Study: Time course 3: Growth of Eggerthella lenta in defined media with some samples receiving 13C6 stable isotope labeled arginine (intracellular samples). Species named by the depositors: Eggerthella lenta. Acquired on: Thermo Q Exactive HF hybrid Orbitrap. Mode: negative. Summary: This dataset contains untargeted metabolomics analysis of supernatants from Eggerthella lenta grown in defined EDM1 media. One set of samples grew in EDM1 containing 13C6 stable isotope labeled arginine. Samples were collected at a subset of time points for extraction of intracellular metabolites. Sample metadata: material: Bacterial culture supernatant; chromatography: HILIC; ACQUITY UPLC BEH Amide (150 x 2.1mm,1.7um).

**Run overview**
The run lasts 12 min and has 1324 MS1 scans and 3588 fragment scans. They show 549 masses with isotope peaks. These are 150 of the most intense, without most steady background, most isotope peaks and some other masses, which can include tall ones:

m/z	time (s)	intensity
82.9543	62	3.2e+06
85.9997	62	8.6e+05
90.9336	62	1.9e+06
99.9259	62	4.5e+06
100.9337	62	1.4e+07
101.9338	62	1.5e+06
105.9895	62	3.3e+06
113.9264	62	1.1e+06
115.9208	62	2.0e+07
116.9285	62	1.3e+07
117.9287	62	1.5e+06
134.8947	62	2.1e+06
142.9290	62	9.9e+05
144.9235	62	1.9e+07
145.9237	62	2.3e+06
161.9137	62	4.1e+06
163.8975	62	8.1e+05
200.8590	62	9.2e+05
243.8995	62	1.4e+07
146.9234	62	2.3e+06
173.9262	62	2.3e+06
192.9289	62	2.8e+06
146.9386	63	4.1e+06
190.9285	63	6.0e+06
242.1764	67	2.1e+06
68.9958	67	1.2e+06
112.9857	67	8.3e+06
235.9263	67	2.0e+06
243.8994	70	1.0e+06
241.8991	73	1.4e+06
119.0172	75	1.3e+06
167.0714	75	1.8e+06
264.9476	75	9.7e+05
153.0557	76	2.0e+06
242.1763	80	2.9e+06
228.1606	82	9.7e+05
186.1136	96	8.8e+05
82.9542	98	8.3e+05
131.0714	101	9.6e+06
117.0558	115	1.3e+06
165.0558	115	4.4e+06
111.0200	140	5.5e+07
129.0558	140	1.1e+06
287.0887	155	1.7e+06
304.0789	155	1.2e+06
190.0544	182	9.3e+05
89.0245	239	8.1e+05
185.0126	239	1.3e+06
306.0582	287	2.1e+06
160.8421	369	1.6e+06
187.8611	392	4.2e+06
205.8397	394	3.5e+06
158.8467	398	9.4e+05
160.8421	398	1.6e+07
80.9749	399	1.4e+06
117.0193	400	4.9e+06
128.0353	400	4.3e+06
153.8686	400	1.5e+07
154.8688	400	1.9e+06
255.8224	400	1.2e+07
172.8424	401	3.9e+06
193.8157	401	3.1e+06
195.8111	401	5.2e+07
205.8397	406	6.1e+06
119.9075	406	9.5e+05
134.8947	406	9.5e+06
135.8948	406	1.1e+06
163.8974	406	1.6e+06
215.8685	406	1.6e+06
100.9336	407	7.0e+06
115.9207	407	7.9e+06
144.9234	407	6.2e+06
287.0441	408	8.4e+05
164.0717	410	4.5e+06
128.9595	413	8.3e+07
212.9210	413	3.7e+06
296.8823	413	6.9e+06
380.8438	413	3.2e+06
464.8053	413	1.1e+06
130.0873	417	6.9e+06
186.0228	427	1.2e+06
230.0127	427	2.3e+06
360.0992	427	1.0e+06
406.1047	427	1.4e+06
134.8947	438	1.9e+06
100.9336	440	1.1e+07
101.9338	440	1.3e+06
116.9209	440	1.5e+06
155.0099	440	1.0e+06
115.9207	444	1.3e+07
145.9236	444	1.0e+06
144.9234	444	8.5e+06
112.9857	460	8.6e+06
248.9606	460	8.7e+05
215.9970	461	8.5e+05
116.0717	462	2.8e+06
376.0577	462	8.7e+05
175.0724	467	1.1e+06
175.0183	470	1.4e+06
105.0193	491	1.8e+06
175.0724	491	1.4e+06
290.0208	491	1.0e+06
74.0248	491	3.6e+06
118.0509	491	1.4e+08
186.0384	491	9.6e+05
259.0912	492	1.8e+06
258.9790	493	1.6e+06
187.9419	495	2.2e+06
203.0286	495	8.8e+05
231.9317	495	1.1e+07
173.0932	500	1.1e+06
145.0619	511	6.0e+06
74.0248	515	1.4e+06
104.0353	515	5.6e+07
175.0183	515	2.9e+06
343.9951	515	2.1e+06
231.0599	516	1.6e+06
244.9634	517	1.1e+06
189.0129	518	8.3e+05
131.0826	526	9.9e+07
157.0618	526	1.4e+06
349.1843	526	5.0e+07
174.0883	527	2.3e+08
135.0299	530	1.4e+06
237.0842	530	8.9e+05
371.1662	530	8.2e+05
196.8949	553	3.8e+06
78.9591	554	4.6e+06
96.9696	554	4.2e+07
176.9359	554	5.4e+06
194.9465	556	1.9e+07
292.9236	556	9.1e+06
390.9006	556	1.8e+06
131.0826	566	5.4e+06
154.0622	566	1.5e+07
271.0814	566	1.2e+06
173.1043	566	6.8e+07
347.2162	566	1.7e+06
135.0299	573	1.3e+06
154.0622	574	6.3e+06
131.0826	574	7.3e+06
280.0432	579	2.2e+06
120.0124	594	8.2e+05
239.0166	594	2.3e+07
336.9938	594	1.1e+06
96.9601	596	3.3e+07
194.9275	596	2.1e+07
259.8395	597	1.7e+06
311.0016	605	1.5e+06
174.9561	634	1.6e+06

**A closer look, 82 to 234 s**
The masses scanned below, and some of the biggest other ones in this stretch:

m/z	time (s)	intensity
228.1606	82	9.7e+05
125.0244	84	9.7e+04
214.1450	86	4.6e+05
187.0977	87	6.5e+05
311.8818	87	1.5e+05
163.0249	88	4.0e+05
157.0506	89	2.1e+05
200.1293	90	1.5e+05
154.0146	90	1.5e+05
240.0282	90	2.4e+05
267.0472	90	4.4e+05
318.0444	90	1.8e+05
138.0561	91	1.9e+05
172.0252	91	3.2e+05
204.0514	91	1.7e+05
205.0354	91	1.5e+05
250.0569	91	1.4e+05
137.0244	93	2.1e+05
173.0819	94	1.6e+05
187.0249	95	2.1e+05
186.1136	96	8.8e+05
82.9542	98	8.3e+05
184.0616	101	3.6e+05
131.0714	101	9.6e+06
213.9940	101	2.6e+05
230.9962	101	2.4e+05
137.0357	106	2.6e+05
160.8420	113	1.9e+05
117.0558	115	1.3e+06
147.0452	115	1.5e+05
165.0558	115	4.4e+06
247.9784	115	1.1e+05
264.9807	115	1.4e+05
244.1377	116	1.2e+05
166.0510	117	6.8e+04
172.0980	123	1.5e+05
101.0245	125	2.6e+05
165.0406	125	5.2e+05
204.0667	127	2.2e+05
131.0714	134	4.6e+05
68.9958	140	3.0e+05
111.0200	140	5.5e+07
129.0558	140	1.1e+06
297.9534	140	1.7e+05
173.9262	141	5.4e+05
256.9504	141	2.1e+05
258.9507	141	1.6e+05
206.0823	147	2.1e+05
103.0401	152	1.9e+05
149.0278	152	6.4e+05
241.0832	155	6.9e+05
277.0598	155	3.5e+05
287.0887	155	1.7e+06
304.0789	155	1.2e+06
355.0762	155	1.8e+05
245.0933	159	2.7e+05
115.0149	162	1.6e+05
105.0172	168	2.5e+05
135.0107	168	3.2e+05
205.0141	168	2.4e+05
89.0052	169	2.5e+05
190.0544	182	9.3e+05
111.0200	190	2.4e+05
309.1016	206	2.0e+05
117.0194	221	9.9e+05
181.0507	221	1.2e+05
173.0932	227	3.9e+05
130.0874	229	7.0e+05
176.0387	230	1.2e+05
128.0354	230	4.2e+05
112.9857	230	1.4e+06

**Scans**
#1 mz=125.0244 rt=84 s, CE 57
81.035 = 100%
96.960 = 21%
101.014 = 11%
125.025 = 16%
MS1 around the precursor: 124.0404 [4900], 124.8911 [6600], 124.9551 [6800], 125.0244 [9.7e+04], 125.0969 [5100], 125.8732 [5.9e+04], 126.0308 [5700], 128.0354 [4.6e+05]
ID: C6H5O3-; most likely C6H6O3 as [M-H]-. No structure assigned. (p = 0.97).
Annotated peaks: 81.035 = C5H5O- (loss of CO2) | 125.025 = precursor
Chance of each structure for C6H6O3 [M-H]-: 4-Hydroxy-6-methyl-2-pyrone, Cc1cc(O)cc(=O)o1 0.27 | Cc1cc(=O)cc(O)o1 0.03 | 4-hydroxy-5-methylpyran-2-one, Cc1coc(=O)cc1O 0.03 | other 0.67

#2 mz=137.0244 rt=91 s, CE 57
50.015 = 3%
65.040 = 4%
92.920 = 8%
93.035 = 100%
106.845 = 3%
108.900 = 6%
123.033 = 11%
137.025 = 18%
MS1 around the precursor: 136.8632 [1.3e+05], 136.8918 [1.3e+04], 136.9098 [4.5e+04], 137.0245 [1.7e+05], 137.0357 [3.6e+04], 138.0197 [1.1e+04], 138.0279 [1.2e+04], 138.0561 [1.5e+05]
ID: Ion formula C7H5O3-; adduct and structure open. (p = 1.00).
Annotated peaks: 93.035 = C6H5O- (loss of CO2) | 137.025 = precursor

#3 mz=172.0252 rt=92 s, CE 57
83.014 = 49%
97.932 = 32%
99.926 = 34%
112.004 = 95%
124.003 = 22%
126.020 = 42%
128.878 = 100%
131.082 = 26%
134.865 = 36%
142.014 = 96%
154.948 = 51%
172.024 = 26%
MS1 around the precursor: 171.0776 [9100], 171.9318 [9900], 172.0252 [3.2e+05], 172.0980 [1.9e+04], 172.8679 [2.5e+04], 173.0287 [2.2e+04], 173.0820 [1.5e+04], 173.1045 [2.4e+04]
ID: Ion formula probably C6H6NO5-. (p = 0.80).
Annotated peaks: 83.014 = C4H3O2- (loss of C2H3NO3) | 112.004 = C4H2NO3- (loss of C2H4O2) | 126.020 = C5H4NO3- (loss of CH2O2) | 142.014 = C5H4NO4- (loss of CH2O) | 172.024 = precursor

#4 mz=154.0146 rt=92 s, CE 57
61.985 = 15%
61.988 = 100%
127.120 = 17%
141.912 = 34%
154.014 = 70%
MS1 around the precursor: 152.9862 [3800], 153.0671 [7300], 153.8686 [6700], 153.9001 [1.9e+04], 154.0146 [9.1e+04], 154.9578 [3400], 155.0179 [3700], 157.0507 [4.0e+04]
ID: Ion formula probably C6H4NO4-. (p = 0.83)

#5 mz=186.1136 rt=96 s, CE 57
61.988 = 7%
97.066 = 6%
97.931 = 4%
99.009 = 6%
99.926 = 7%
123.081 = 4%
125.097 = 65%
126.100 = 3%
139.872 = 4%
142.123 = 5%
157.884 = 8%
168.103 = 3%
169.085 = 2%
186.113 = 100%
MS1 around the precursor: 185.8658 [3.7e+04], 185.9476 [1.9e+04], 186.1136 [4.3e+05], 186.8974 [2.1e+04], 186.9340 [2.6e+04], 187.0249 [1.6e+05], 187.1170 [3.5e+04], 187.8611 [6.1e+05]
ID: Ion formula C9H16NO3-; adduct and structure open. (p = 1.00).
Annotated peaks: 97.066 = C6H9O- (loss of C3H7NO2) | 99.009 = C4H3O3- (loss of C5H13N) | 123.081 = C8H11O- (loss of CH5NO2) | 125.097 = C8H13O- (loss of CH3NO2) | 142.123 = C8H16NO- (loss of CO2) | 186.113 = precursor

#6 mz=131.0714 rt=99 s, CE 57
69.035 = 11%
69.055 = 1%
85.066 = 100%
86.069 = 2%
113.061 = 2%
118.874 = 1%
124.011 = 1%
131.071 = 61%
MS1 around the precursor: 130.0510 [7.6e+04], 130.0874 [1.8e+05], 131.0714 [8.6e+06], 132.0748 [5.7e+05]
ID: Ion formula C6H11O3-; adduct and structure open. (p = 1.00).
Annotated peaks: 69.035 = C4H5O- (loss of C2H6O2) | 85.066 = C5H9O- (loss of CH2O2) | 131.071 = precursor

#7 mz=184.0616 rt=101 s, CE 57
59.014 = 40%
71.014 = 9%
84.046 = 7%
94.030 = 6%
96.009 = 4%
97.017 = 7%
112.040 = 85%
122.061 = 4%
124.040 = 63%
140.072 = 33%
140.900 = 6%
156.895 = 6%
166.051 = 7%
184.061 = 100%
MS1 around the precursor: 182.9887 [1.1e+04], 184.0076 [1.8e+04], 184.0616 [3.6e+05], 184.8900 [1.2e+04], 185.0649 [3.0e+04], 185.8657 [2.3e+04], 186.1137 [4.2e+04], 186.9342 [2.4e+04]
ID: Ion formula C8H10NO4-; adduct and structure open. (p = 1.00).
Annotated peaks: 59.014 = C2H3O2- | 71.014 = C3H3O2- | 84.046 = C4H6NO- | 94.030 = C5H4NO- (loss of C3H6O3) | 96.009 = C4H2NO2- (loss of C4H8O2) | 112.040 = C5H6NO2- (loss of C3H4O2) | 122.061 = C7H8NO- (loss of CH2O3) | 124.040 = C6H6NO2- (loss of C2H4O2) | 140.072 = C7H10NO2- (loss of CO2) | 166.051 = C8H8NO3- (loss of H2O) | 184.061 = precursor

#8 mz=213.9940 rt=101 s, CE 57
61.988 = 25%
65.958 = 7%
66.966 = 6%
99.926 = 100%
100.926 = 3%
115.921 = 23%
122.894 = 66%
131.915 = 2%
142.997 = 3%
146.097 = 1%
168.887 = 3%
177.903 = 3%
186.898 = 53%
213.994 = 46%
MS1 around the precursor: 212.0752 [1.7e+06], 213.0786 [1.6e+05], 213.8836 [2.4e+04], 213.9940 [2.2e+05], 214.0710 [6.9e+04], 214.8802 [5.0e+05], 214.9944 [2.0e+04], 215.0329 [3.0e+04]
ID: Reads as inorganic or metal-containing ion. (p = 0.65)

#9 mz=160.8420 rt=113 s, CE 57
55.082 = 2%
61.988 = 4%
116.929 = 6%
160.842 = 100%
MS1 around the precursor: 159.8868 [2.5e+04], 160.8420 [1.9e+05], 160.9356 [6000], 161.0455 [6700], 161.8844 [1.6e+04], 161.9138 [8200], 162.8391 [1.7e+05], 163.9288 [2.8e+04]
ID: Reads as inorganic or metal-containing ion. This scan alone may not settle the call. (p = 0.78)

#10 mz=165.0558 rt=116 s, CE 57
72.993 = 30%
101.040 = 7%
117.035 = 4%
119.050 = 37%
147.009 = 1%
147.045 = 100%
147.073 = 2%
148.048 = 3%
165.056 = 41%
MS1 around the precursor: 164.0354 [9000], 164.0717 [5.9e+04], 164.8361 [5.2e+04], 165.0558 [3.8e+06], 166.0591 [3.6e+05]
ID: Level 2: 3-phenyllactic acid | C9H10O3 | [M-H]- | O=C(O)C(O)Cc1ccccc1.
Annotated peaks: 72.993 = C2HO3- (loss of C7H8) | 101.040 = C8H5- (loss of CH2O2 + H2O) | 117.035 = C8H5O- (loss of CH4O2) | 119.050 = C8H7O- (loss of CH2O2) | 147.045 = C9H7O2- (loss of H2O) | 165.056 = precursor

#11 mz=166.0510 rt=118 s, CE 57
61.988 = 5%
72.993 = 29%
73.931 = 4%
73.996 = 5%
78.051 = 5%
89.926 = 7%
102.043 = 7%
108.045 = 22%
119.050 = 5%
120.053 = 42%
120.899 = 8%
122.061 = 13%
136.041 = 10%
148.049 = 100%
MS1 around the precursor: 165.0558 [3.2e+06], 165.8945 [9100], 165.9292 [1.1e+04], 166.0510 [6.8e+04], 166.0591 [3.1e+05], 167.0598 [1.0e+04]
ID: Ion formula probably C8H8NO3-. This spectrum alone may not be enough to confirm it. Much of the strong signal is not assigned to this ion. The spectrum may be mixed.

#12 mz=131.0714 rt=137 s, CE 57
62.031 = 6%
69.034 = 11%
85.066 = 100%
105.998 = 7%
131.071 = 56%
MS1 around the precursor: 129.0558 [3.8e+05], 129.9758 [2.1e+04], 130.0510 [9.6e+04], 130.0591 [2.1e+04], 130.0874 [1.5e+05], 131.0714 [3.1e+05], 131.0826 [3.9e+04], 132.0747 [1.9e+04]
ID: Ion formula C6H11O3-; adduct and structure open. (p = 1.00).
Annotated peaks: 69.034 = C4H5O- (loss of C2H6O2) | 85.066 = C5H9O- (loss of CH2O2) | 131.071 = precursor

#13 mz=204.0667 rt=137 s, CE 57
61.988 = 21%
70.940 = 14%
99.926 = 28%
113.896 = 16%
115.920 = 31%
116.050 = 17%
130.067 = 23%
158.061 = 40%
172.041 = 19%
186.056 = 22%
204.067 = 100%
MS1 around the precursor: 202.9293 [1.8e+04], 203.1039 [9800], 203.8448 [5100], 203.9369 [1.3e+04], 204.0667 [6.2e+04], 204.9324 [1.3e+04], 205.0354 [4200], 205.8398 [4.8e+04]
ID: Ion formula C11H10NO3-; adduct and structure open. (p = 1.00).
Annotated peaks: 116.050 = C8H6N- (loss of C3H4O3) | 130.067 = C9H8N- (loss of C2H2O3) | 158.061 = C10H8NO- (loss of CH2O2) | 172.041 = C10H6NO2- (loss of CH4O) | 186.056 = C11H8NO2- (loss of H2O) | 204.067 = precursor

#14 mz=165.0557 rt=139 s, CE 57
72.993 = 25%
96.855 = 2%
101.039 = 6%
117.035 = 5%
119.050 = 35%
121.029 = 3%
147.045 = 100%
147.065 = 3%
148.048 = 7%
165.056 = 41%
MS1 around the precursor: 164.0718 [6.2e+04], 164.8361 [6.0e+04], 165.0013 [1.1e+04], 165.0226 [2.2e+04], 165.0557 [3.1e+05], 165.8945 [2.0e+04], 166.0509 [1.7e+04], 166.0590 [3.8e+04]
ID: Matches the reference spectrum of 3-phenyllactic acid. Formula C9H10O3, ion [M-H]-, structure O=C(O)C(O)Cc1ccccc1.
Annotated peaks: 72.993 = C2HO3- (loss of C7H8) | 101.039 = C8H5- (loss of CH2O2 + H2O) | 117.035 = C8H5O- (loss of CH4O2) | 119.050 = C8H7O- (loss of CH2O2) | 147.045 = C9H7O2- (loss of H2O) | 165.056 = precursor

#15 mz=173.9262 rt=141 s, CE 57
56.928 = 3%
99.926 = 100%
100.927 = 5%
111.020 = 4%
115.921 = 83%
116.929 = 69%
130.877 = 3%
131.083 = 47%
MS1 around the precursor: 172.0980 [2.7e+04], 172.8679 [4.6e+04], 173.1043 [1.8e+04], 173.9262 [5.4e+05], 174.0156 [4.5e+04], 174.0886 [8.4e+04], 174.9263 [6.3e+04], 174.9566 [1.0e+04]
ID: Reads as metal adduct ion. (p = 0.86)

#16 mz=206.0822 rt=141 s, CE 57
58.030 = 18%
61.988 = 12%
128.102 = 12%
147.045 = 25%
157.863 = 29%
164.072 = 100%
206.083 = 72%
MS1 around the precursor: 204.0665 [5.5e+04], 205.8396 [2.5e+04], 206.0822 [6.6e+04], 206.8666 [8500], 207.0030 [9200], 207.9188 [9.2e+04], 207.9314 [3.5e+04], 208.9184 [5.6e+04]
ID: Ion formula C11H12NO3-; adduct and structure open. (p = 0.99).
Annotated peaks: 58.030 = C2H4NO- | 147.045 = C9H7O2- (loss of C2H5NO) | 164.072 = C9H10NO2- (loss of C2H2O) | 206.083 = precursor

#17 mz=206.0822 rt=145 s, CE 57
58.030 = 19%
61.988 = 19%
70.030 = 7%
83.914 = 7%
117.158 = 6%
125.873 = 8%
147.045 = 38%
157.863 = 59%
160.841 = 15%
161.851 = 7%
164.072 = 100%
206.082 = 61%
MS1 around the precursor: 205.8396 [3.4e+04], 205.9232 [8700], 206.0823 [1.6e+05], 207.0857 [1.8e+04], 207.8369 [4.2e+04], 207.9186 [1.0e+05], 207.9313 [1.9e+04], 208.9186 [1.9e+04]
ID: Ion formula C11H12NO3-; adduct and structure open. (p = 0.99).
Annotated peaks: 58.030 = C2H4NO- | 70.030 = C3H4NO- | 147.045 = C9H7O2- (loss of C2H5NO) | 164.072 = C9H10NO2- (loss of C2H2O) | 206.082 = precursor

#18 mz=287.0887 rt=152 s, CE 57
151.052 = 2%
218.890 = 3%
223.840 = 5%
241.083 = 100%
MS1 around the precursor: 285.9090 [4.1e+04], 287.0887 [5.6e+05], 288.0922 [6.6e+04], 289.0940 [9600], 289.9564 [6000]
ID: Ion formula C11H15N2O7-; adduct and structure open. (p = 1.00).
Annotated peaks: 241.083 = C10H13N2O5- (loss of CH2O2)

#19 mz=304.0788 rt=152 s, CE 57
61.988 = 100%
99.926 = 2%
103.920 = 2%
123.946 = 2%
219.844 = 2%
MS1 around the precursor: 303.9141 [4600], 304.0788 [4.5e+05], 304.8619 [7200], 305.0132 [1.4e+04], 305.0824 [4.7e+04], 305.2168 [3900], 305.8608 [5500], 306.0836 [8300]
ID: Comes out with scan 18, and together they fit one molecule, C10H14N2O5, as [M+HCOO]- there and [M+NO3]- here. The ion is then C10H14N3O8-.

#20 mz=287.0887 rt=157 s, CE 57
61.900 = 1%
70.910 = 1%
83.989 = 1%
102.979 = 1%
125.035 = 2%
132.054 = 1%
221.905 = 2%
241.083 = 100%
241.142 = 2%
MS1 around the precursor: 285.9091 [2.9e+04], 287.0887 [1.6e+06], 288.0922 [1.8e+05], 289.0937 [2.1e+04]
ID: Ion formula C11H15N2O7-; adduct and structure open. (p = 1.00).
Annotated peaks: 241.083 = C10H13N2O5- (loss of CH2O2)

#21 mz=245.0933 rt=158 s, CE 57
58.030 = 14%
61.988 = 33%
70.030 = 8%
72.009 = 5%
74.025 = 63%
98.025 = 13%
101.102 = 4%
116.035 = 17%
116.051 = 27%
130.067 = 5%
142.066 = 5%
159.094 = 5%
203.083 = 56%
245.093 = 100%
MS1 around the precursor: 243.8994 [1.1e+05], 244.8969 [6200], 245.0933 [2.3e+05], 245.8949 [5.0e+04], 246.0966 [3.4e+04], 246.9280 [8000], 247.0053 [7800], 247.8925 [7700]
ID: Putatively N-Acetyltryptophan (C13H14N2O3, [M-H]-): CC(=O)NC(Cc1c[nH]c2ccccc12)C(=O)O.
Annotated peaks: 58.030 = C2H4NO- | 70.030 = C3H4NO- | 72.009 = C2H2NO2- | 74.025 = C2H4NO2- glycinate | 98.025 = C4H4NO2- | 116.035 = C4H6NO3- (*C(NC(C)=O)C(=O)O) | 116.051 = C8H6N- (*c1c[nH]c2ccccc12) | 130.067 = C9H8N- (*Cc1c[nH]c2ccccc12) | 142.066 = C10H8N- | 159.094 = C10H11N2- (loss of C3H2O3) | 203.083 = C11H11N2O2- (loss of C2H2O) | 245.093 = precursor

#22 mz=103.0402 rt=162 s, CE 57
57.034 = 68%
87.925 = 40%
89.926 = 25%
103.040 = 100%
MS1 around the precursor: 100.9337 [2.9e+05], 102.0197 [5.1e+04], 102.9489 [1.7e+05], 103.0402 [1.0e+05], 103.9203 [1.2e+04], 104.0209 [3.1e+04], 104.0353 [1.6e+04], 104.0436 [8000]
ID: Ion formula C4H7O3-; adduct and structure open. (p = 1.00).
Annotated peaks: 57.034 = C3H5O- (loss of CH2O2) | 103.040 = precursor

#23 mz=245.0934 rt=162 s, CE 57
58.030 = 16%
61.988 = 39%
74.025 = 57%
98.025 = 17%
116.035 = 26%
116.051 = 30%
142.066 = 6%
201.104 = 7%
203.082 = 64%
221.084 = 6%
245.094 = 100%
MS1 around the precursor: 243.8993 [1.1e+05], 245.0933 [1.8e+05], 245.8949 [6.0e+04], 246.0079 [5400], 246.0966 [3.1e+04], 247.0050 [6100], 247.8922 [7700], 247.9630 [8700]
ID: Level 3: C13H14N2O3 | [M-H]- | N-Acetyltryptophan or isomer | CC(=O)NC(Cc1c[nH]c2ccccc12)C(=O)O.
Annotated peaks: 58.030 = C2H4NO- | 74.025 = C2H4NO2- | 98.025 = C4H4NO2- | 116.035 = C4H6NO3- | 116.051 = C8H6N- | 142.066 = C10H8N- | 201.104 = C12H13N2O- (loss of CO2) | 203.082 = C11H11N2O2- (loss of C2H2O) | 245.094 = precursor

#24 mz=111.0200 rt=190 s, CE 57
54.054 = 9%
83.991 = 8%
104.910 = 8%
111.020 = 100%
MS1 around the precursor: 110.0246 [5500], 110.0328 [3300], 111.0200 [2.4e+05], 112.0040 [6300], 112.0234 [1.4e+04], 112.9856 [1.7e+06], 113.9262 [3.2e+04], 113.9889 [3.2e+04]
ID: Ion formula probably C4H3N2O2-.

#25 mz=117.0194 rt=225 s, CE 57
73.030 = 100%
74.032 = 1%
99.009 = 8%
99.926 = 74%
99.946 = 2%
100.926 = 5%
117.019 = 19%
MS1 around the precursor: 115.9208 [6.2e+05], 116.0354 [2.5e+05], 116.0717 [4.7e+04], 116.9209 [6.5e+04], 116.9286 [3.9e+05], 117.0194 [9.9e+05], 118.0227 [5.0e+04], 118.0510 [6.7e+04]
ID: Likely Succinic acid, O=C(O)CCC(=O)O (C4H6O4, [M-H]-). (p = 0.75).
Annotated peaks: 73.030 = C3H5O2- (loss of CO2) | 99.009 = C4H3O3- (loss of H2O) | 117.019 = precursor
Chance of each structure for C4H6O4 [M-H]-: Succinic acid, O=C(O)CCC(=O)O 0.75 | other 0.25

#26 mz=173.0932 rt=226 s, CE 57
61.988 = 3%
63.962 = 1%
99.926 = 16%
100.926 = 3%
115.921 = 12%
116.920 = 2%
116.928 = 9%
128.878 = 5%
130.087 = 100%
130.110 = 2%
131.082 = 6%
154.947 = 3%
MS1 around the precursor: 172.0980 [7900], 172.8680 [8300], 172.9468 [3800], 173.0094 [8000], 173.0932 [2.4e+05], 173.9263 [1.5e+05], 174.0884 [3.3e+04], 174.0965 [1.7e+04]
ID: Ion formula probably C7H13N2O3-. This spectrum alone may not be enough to confirm it. (p = 0.82).
Annotated peaks: 130.087 = C6H12NO2- (loss of HNCO) | 131.082 = C5H11N2O2- (loss of C2H2O)
Chance of each structure for C7H14N2O3 [M-H]-: N-Alpha-Acetyl-Ornithine, CC(=O)NC(CCCN)C(=O)O 0.39 | other 0.61

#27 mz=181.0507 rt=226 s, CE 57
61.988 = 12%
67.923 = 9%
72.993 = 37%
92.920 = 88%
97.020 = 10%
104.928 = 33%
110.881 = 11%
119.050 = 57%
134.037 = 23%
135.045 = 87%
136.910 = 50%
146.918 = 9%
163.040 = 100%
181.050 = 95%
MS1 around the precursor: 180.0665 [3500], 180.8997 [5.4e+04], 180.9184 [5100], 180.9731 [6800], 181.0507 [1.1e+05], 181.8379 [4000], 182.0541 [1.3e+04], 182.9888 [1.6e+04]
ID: Ion formula C9H9O4-; adduct and structure open. (p = 1.00).
Annotated peaks: 72.993 = C2HO3- | 119.050 = C8H7O- (loss of CH2O3) | 134.037 = C8H6O2-• | 135.045 = C8H7O2- (loss of CH2O2) | 163.040 = C9H7O3- (loss of H2O) | 181.050 = precursor

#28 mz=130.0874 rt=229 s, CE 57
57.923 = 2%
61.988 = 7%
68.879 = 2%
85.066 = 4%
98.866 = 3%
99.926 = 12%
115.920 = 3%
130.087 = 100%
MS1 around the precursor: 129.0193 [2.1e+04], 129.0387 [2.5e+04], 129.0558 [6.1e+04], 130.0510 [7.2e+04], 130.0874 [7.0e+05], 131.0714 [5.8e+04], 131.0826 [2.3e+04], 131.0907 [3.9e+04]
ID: Ion formula C6H12NO2-; adduct and structure open. This scan alone may not settle the call.

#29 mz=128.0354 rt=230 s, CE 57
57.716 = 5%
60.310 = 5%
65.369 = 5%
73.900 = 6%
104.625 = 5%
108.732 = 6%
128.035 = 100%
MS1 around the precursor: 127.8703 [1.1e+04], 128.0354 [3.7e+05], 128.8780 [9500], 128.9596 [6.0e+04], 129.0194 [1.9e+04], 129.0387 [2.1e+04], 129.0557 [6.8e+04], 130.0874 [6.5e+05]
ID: Ion formula probably C5H6NO3-. This scan alone may not settle the call.

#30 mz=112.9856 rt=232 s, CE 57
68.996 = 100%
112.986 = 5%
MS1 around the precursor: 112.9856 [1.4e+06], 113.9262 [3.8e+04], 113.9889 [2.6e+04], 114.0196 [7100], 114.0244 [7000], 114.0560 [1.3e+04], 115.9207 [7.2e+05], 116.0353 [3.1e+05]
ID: [M-H]- of C2HF3O2; best candidate, uncertain: Trifluoroacetic acid, O=C(O)C(F)(F)F. (p = 0.55). Class: Carboxylic acids and derivatives. This scan alone may not settle the call.
Annotated peaks: 68.996 = CF3- (loss of CO2) | 112.986 = precursor
Chance of each structure for C2HF3O2 [M-H]-: Trifluoroacetic acid, O=C(O)C(F)(F)F 0.55 | 2,2-difluoro-2-hydroxyacetyl fluoride, O=C(F)C(O)(F)F 0.06 | difluoromethyl carbonofluoridate, O=C(F)OC(F)F 0.03 | other 0.36

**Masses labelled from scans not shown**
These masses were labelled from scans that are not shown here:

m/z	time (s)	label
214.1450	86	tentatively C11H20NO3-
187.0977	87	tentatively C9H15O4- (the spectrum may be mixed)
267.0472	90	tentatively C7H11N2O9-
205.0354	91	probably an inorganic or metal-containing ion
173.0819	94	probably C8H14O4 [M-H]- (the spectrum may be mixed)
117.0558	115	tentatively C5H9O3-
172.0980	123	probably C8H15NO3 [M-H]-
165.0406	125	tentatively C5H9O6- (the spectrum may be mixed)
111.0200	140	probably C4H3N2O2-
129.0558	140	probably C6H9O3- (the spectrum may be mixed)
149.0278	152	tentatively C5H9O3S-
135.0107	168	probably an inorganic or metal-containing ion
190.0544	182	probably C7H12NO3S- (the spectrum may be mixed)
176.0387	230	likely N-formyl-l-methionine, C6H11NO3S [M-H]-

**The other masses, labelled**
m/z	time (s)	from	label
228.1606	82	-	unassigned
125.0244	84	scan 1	probably C6H6O3 [M-H]-
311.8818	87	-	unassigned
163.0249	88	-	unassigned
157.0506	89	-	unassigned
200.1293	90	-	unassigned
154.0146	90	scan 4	tentatively C6H4NO4-
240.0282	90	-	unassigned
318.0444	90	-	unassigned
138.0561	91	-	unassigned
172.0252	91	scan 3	tentatively C6H6NO5-
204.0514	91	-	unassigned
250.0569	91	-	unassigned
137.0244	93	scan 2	C7H5O3-
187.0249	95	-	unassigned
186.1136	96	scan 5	C9H16NO3-
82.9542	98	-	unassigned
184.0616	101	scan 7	C8H10NO4-
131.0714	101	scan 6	C6H11O3-
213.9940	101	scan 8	probably an inorganic or metal-containing ion
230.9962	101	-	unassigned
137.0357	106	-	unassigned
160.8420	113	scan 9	probably an inorganic or metal-containing ion
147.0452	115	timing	probably an in-source fragment of the molecule that gives 165.0558 (putatively 3-phenyllactic acid)
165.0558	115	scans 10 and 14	putatively 3-phenyllactic acid, C9H10O3 [M-H]-
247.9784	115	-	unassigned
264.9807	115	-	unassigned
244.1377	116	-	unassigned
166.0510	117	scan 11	tentatively C8H8NO3- (the spectrum may be mixed)
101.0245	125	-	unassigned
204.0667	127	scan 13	C11H10NO3-
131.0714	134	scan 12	C6H11O3-
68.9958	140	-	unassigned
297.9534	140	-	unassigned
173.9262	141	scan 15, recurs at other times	probably a metal adduct ion (perhaps background, or a peak's tail)
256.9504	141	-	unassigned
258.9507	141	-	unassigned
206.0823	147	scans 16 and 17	C11H12NO3-
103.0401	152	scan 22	C4H7O3-
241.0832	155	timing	probably [M-H]- of the molecule that gives 287.0887 (C10H14N2O5)
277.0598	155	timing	probably [M+Cl]- of the molecule that gives 287.0887 (C10H14N2O5)
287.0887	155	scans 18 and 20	C11H15N2O7-, which with 241.0832, 277.0598, 304.0789 and 355.0762 fits [M+HCOO]- of C10H14N2O5
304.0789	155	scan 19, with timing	probably [M+NO3]- of the molecule that gives 287.0887 (C10H14N2O5)
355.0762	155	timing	probably [M+HCOO+HCOONa]- of the molecule that gives 287.0887 (C10H14N2O5)
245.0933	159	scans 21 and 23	putatively N-Acetyltryptophan, C13H14N2O3 [M-H]-
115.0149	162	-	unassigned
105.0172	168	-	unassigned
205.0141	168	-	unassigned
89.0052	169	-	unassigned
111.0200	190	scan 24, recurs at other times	tentatively C4H3N2O2- (perhaps background, or a peak's tail)
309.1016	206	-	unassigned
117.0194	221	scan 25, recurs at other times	likely Succinic acid, C4H6O4 [M-H]- (perhaps background, or a peak's tail)
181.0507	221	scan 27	C9H9O4-
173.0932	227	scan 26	tentatively C7H13N2O3-
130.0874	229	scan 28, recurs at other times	probably C6H12NO2- (perhaps background, or a peak's tail)
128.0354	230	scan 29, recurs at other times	tentatively C5H6NO3- (perhaps background, or a peak's tail)
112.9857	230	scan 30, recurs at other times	tentatively Trifluoroacetic acid, C2HF3O2 [M-H]-, usually a lab contaminant (perhaps background, or a peak's tail)

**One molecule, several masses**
- At 115 s, 2 masses probably come from one molecule, putatively 3-phenyllactic acid (C9H10O3): 165.0558 [M-H]- and 147.0452 fragment.
- At 155 s, 5 masses probably come from one molecule, C10H14N2O5: 287.0887 [M+HCOO]-, 241.0832 [M-H]-, 277.0598 [M+Cl]-, 304.0789 [M+NO3]- and 355.0762 [M+HCOO+HCOONa]-.